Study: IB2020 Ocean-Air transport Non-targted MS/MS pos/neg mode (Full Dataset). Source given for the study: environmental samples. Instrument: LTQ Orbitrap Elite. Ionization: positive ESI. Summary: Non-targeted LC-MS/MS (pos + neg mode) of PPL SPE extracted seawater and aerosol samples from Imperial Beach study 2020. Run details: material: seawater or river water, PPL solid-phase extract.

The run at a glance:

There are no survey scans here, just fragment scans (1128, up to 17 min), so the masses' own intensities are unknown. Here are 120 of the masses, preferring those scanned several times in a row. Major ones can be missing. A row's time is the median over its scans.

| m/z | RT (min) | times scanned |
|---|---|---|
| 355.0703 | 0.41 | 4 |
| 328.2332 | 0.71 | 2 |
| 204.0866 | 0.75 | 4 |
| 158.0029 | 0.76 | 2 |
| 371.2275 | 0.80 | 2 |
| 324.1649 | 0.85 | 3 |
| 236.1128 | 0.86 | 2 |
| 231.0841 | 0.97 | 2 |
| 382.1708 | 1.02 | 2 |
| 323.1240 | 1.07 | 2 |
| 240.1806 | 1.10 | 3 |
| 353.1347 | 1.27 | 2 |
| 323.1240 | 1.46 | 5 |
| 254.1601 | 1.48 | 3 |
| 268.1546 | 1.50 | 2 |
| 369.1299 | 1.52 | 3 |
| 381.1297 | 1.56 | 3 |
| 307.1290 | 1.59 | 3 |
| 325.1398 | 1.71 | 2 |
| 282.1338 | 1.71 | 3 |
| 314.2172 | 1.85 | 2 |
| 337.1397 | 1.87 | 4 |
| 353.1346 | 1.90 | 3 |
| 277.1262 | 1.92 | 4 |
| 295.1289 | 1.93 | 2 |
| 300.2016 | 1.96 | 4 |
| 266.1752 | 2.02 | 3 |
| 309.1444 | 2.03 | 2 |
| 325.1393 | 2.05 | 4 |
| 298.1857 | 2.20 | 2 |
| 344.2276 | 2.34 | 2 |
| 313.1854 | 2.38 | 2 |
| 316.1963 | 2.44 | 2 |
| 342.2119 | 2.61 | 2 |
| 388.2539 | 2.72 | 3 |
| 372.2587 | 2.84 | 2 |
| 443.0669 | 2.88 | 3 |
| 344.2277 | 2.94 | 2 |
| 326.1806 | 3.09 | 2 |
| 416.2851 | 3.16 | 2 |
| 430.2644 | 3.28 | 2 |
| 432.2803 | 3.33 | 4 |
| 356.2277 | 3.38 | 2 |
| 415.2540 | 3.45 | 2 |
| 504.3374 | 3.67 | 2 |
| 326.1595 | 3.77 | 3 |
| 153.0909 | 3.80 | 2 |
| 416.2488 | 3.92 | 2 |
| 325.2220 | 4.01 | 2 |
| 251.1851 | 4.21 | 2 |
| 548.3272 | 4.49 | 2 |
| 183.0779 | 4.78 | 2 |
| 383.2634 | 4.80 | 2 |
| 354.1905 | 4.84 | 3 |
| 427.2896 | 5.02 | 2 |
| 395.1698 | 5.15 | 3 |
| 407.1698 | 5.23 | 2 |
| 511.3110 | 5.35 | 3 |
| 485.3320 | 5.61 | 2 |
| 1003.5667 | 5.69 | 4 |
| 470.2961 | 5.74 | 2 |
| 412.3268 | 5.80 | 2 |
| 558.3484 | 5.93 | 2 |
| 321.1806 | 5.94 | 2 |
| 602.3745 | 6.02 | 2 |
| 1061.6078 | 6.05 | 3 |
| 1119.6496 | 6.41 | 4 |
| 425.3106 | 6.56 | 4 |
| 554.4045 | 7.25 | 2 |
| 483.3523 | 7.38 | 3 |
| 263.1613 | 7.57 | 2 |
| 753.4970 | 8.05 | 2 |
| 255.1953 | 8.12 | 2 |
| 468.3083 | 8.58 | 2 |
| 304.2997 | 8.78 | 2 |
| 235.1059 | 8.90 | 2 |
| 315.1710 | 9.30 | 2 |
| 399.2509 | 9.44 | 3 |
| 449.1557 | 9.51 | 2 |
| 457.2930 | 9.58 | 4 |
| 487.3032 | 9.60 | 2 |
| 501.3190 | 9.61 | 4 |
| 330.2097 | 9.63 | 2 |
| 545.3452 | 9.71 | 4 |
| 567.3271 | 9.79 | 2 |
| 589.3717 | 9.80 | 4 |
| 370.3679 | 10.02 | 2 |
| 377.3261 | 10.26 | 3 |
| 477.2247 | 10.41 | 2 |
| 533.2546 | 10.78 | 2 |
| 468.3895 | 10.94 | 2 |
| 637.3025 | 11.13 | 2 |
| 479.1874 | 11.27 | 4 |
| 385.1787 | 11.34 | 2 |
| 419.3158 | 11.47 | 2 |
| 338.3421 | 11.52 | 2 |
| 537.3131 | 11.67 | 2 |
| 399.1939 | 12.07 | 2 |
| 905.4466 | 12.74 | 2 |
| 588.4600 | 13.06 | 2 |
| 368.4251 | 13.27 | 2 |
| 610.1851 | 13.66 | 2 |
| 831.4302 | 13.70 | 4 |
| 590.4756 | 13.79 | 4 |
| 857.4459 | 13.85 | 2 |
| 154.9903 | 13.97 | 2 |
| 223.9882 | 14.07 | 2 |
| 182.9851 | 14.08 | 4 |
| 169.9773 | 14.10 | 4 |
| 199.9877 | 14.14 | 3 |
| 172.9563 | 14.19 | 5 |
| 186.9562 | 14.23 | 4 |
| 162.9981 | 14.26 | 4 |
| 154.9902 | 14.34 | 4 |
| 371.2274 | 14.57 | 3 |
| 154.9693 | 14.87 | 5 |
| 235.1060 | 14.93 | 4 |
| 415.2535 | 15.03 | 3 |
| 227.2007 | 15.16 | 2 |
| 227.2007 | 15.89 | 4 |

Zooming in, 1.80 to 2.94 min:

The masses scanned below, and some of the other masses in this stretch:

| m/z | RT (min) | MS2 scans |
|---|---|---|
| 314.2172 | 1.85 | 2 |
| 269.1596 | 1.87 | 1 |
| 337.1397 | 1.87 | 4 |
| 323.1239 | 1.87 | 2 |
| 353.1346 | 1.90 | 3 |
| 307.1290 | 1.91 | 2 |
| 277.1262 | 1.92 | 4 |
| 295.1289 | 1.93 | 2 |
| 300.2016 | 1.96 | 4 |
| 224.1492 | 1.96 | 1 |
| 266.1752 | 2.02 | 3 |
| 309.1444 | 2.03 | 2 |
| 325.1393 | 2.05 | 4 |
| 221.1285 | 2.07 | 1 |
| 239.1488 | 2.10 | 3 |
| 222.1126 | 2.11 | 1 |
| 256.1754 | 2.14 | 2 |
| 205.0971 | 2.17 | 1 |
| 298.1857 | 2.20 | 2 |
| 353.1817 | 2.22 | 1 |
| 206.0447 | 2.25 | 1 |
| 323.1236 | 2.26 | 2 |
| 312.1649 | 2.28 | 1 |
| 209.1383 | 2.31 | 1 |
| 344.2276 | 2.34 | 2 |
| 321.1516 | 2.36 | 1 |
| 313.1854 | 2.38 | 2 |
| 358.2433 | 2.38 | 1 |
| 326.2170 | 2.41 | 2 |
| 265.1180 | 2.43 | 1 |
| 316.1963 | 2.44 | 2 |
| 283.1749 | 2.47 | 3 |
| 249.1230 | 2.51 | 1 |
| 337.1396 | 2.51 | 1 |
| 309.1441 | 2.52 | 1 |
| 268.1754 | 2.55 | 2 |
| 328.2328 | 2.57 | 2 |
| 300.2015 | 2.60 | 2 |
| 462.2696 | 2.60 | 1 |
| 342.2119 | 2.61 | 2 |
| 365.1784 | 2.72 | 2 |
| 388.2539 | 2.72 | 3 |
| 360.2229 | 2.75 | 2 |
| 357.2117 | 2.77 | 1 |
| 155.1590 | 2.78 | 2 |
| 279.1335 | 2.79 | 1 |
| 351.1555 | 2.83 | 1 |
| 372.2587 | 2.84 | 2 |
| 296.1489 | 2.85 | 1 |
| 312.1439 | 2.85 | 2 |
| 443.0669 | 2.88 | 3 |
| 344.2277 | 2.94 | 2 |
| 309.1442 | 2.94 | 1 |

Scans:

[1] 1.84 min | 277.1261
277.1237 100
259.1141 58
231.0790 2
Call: Ion C10H22NaO7+, likely [M+Na]+ of C10H22O7; structure open. A better scan would help confirm this.
Peak formulas, by exact mass:
277.1237 = C10H22NaO7+ (precursor)
259.1141 = C10H20NaO6+ (loss of H2O)

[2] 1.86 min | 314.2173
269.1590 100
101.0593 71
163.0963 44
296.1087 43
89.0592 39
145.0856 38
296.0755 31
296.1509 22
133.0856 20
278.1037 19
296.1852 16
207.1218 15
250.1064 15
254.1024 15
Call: Ion C13H32NO7+, likely [M+NH4]+ of C13H28O7; structure open.
Peak formulas, by exact mass:
269.1590 = C11H25O7+ (loss of C2H7N)
163.0963 = C7H15O4+
145.0856 = C7H13O3+
133.0856 = C6H13O3+
101.0593 = C5H9O2+
89.0592 = C4H9O2+

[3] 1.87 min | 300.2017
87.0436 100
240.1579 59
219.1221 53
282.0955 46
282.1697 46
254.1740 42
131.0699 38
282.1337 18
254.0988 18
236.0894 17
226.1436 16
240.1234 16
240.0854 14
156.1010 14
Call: Best ion formula, uncertain: C12H30NO7+. A better scan would help confirm this.

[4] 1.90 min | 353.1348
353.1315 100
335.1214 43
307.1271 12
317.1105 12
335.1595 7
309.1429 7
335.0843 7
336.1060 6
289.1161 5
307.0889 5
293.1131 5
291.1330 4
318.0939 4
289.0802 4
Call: Neutral losses: NH3 to 336.1060, CO2 to 309.1429, CH2O2 to 307.1271, C2H4O2 to 293.1131. Ranked ion formulas (unconfirmed): C16H21N2O7+ 0.82. The first would be C16H20N2O7 as [M+H]+. Under C16H21N2O7+: assigned product ions: 336.1060 C16H18NO7+, 335.1214 C16H19N2O6+, 309.1429 C15H21N2O5+, 307.1271 C15H19N2O5+, 293.1131 C14H17N2O5+, 291.1330 C15H19N2O4+, 289.1161 C15H17N2O4+, 289.0802 C14H13N2O5+. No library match.

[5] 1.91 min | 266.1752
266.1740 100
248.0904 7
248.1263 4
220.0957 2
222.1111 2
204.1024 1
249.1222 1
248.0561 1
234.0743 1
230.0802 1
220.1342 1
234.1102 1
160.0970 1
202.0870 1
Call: Best ion formula, uncertain: C15H24NO3+. A better scan would help confirm this.

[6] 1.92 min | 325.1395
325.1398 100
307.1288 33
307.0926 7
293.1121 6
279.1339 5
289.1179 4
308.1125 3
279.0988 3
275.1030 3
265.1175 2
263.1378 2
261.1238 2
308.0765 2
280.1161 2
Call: Ion C15H21N2O6+, likely [M+H]+ of C15H20N2O6; structure open.

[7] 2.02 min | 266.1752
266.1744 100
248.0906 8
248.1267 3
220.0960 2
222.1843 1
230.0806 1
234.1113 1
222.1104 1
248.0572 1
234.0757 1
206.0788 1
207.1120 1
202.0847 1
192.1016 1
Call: Best ion formula, uncertain: C15H24NO3+. A better scan would help confirm this.

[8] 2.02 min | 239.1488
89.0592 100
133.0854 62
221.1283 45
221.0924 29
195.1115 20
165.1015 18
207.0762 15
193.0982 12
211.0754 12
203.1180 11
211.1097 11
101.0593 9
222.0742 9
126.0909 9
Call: [M+H]+ of C10H22O6, probably pentaethylene glycol, OCCOCCOCCOCCOCCO.

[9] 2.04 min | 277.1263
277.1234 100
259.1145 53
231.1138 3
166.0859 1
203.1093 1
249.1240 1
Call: Neutral losses: H2O to 259.1145. Ranked ion formulas (unconfirmed): C16H21O2S+ 0.37. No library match.

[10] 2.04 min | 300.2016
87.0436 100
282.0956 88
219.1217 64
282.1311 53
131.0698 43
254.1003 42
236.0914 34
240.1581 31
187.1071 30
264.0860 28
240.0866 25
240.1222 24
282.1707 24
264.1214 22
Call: Best ion formula, uncertain: C12H30NO7+. A better scan would help confirm this.

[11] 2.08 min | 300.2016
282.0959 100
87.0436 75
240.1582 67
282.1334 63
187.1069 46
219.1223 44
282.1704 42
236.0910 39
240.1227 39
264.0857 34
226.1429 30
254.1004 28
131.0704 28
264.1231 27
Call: Best ion formula, uncertain: C12H30NO7+. A better scan would help confirm this.

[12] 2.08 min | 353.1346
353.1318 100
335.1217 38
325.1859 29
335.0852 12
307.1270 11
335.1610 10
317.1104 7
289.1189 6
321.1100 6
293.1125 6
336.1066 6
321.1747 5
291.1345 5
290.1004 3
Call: Neutral losses: NH3 to 336.1066, H2O to 335.1217, CH2O2 to 307.1270, C2H4O2 to 293.1125. No formula scored well. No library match.

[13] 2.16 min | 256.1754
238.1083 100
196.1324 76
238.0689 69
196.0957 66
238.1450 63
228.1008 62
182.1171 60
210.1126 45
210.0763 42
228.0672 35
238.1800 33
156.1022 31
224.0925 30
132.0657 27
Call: Best ion formula, uncertain: C10H26NO6+. This ion alone may not settle the call.

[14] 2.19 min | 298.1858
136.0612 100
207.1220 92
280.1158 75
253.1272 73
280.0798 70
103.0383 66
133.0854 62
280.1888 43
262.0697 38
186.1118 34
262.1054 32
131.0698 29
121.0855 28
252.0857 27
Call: Composition C12H28NO7+; not identified further. A better scan would help confirm this.

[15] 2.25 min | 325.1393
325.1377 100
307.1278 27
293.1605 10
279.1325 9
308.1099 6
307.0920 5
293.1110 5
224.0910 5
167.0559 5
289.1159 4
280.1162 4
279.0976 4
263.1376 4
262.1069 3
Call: Ion C15H21N2O6+, likely [M+H]+ of C15H20N2O6; structure open.
Peak formulas, by exact mass:
325.1377 = C15H21N2O6+ (precursor)
307.1278 = C15H19N2O5+ (loss of H2O)
280.1162 = C14H18NO5+ (loss of CH3NO)
279.1325 = C14H19N2O4+ (loss of CH2O2)
263.1376 = C14H19N2O3+ (loss of CH2O3)
262.1069 = C14H16NO4+ (loss of CH5NO2)
224.0910 = C11H14NO4+

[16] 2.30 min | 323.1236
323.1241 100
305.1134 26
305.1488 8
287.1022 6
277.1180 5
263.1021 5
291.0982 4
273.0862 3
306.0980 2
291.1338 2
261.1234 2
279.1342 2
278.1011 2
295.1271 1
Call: Composition C15H19N2O6+; not identified further.

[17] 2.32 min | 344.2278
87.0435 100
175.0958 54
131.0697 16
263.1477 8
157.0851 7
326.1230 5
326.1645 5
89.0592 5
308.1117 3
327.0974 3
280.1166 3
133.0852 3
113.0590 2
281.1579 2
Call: Best ion formula, uncertain: C14H34NO8+.
Peak formulas, by exact mass:
263.1477 = C12H23O6+
175.0958 = C8H15O4+
157.0851 = C8H13O3+
131.0697 = C6H11O3+
89.0592 = C4H9O2+
87.0435 = C4H7O2+

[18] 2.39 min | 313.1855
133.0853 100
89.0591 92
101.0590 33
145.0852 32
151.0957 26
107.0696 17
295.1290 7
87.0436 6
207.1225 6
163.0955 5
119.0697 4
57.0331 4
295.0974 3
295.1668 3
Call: Ion C13H29O8+, likely [M+H]+ of C13H28O8; structure open. Likely class: Glycerolipids.
Peak formulas, by exact mass:
207.1225 = C9H19O5+
163.0955 = C7H15O4+
151.0957 = C6H15O4+
145.0852 = C7H13O3+
133.0853 = C6H13O3+
119.0697 = C5H11O3+
107.0696 = C4H11O3+
101.0590 = C5H9O2+
89.0591 = C4H9O2+
87.0436 = C4H7O2+
57.0331 = C3H5O+

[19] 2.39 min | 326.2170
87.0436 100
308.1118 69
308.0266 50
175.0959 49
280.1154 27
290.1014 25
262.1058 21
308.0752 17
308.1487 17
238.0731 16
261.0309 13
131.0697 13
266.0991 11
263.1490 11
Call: Composition C14H32NO7+; not identified further. A better scan would help confirm this.

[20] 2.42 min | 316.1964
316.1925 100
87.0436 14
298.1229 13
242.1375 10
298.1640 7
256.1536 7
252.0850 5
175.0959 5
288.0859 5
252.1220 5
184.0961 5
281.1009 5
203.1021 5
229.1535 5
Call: Best ion formula, uncertain: C12H30NO8+. This ion alone may not settle the call.

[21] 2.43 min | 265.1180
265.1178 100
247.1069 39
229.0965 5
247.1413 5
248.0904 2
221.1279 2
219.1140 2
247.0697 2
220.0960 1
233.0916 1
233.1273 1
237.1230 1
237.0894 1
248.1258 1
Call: Composition C13H17N2O4+; not identified further.
Peak formulas, by exact mass:
265.1178 = C13H17N2O4+ (precursor)
248.0904 = C13H14NO4+ (loss of NH3)
247.1069 = C13H15N2O3+ (loss of H2O)
229.0965 = C13H13N2O2+ (loss of 2 H2O)
221.1279 = C12H17N2O2+ (loss of CO2)

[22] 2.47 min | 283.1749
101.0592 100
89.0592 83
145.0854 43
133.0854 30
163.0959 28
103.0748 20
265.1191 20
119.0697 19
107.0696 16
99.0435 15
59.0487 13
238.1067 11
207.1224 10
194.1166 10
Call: Ranked ion formulas (unconfirmed): C12H27O7+ 0.81. The first would be C12H26O7 as [M+H]+. Under C12H27O7+: fragment formulas: 207.1224 C9H19O5+, 163.0959 C7H15O4+, 145.0854 C7H13O3+, 133.0854 C6H13O3+, 119.0697 C5H11O3+, 107.0696 C4H11O3+, 103.0748 C5H11O2+, 101.0592 C5H9O2+, 99.0435 C5H7O2+, 89.0592 C4H9O2+, 59.0487 C3H7O+. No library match.

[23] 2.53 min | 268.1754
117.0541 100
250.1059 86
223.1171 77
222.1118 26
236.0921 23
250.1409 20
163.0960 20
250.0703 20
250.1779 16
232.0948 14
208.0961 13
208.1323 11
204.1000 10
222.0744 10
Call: Composition C11H26NO6+; not identified further. A better scan would help confirm this.

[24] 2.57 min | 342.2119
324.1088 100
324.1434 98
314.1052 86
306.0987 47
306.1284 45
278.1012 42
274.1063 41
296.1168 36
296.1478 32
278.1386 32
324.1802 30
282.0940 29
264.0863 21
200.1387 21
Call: Best ion formula, uncertain: C14H32NO8+.

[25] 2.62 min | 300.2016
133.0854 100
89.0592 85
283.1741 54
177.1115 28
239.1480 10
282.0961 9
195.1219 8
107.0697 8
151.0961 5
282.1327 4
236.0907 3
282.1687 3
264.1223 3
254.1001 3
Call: Hexaethylene glycol, OCCOCCOCCOCCOCCOCCO; C12H26O7, [M+NH4]+. No standard was run. Likely class: Organooxygen compounds.
Possible structures for C12H26O7 [M+NH4]+ (probability):
Hexaethylene glycol, OCCOCCOCCOCCOCCOCCO: 0.94
none of these: 0.06
Peak formulas, by exact mass:
283.1741 = C12H27O7+ (loss of NH3)
239.1480 = C10H23O6+ (*OCCOCCOCCOCCOCCO)
195.1219 = C8H19O5+ (*OCCOCCOCCOCCO)
151.0961 = C6H15O4+ (*OCCOCCOCCO)
133.0854 = C6H13O3+ (*CCOCCOCCO)
107.0697 = C4H11O3+ (*OCCOCCO)
89.0592 = C4H9O2+ (*CCOCCO)

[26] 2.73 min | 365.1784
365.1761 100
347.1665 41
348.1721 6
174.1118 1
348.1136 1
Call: Formula C21H21FN4O ([M+H]+), rings plus double bonds: 13. No structure assigned.
Peak formulas, by exact mass:
365.1761 = C21H22FN4O+ (precursor)
347.1665 = C21H20FN4+ (loss of H2O)

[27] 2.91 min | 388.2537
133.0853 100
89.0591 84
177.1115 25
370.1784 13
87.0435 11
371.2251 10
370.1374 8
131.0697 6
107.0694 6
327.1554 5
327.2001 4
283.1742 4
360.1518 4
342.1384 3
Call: [M+NH4]+ of C16H34O9, probably Octaethylene glycol, OCCOCCOCCOCCOCCOCCOCCOCCO.
Possible structures for C16H34O9 [M+NH4]+ (probability):
Octaethylene glycol, OCCOCCOCCOCCOCCOCCOCCOCCO: 0.83
none of these: 0.17
Peak formulas, by exact mass:
371.2251 = C16H35O9+ (loss of NH3)
177.1115 = C8H17O4+ (*CCOCCOCCOCCO)
133.0853 = C6H13O3+ (*CCOCCOCCO)
131.0697 = C6H11O3+
107.0694 = C4H11O3+ (*OCCOCCO)
89.0591 = C4H9O2+ (*CCOCCO)
87.0435 = C4H7O2+

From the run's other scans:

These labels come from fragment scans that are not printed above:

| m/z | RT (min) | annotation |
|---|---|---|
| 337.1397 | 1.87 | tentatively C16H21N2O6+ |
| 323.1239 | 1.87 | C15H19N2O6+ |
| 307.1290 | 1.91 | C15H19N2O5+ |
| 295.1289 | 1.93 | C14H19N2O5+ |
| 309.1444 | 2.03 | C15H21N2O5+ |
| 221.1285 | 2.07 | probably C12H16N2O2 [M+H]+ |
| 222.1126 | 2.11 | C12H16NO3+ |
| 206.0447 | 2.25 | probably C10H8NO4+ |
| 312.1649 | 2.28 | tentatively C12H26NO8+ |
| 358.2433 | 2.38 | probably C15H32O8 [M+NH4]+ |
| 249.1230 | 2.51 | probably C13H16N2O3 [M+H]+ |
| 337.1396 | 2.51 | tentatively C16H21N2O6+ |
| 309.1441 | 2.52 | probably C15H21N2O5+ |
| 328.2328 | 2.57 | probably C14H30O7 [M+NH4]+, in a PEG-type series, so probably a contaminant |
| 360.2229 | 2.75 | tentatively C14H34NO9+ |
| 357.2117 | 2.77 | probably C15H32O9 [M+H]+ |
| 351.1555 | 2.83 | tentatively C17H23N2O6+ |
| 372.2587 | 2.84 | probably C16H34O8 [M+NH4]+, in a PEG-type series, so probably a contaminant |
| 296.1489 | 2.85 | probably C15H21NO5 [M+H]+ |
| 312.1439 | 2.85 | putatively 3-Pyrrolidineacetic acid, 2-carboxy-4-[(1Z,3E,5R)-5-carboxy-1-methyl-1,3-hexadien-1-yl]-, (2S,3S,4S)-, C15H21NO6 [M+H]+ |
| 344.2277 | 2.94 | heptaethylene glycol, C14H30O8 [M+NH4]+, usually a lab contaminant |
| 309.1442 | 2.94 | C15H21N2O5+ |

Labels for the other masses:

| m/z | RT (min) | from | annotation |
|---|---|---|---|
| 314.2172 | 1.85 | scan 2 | probably C13H28O7 [M+NH4]+ |
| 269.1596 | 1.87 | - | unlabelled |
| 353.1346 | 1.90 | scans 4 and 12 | unlabelled |
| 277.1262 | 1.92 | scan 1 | probably C10H22O7 [M+Na]+ |
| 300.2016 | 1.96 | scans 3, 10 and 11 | tentatively C12H30NO7+, in a PEG-type series, so probably a contaminant |
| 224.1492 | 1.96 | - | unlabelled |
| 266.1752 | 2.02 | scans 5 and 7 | tentatively C15H24NO3+ |
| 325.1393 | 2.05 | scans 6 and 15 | probably C15H20N2O6 [M+H]+ |
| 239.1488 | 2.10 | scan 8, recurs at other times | likely pentaethylene glycol, C10H22O6 [M+H]+, usually a lab contaminant (perhaps background, or a peak's tail) |
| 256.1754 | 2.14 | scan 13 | tentatively C10H26NO6+, in a PEG-type series, so probably a contaminant |
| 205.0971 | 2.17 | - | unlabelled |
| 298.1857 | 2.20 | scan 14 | probably C12H28NO7+, in a PEG-type series, so probably a contaminant |
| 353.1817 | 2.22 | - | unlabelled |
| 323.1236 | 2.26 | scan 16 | probably C15H19N2O6+ |
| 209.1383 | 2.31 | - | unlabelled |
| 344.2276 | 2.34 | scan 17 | tentatively C14H34NO8+, in a PEG-type series, so probably a contaminant |
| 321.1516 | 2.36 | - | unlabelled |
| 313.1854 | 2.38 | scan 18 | probably C13H28O8 [M+H]+ |
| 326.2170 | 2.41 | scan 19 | probably C14H32NO7+ |
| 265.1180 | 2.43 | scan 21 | C13H17N2O4+ |
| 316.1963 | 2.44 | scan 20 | tentatively C12H30NO8+ |
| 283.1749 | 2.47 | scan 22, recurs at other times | unlabelled (perhaps background, or a peak's tail) |
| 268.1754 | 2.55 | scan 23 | probably C11H26NO6+ |
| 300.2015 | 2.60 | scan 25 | Hexaethylene glycol, C12H26O7 [M+NH4]+, usually a lab contaminant |
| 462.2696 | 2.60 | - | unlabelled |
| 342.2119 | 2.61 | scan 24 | tentatively C14H32NO8+, in a PEG-type series, so probably a contaminant |
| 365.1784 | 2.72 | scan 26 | probably C21H21FN4O [M+H]+ |
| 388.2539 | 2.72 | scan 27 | likely Octaethylene glycol, C16H34O9 [M+NH4]+, usually a lab contaminant |
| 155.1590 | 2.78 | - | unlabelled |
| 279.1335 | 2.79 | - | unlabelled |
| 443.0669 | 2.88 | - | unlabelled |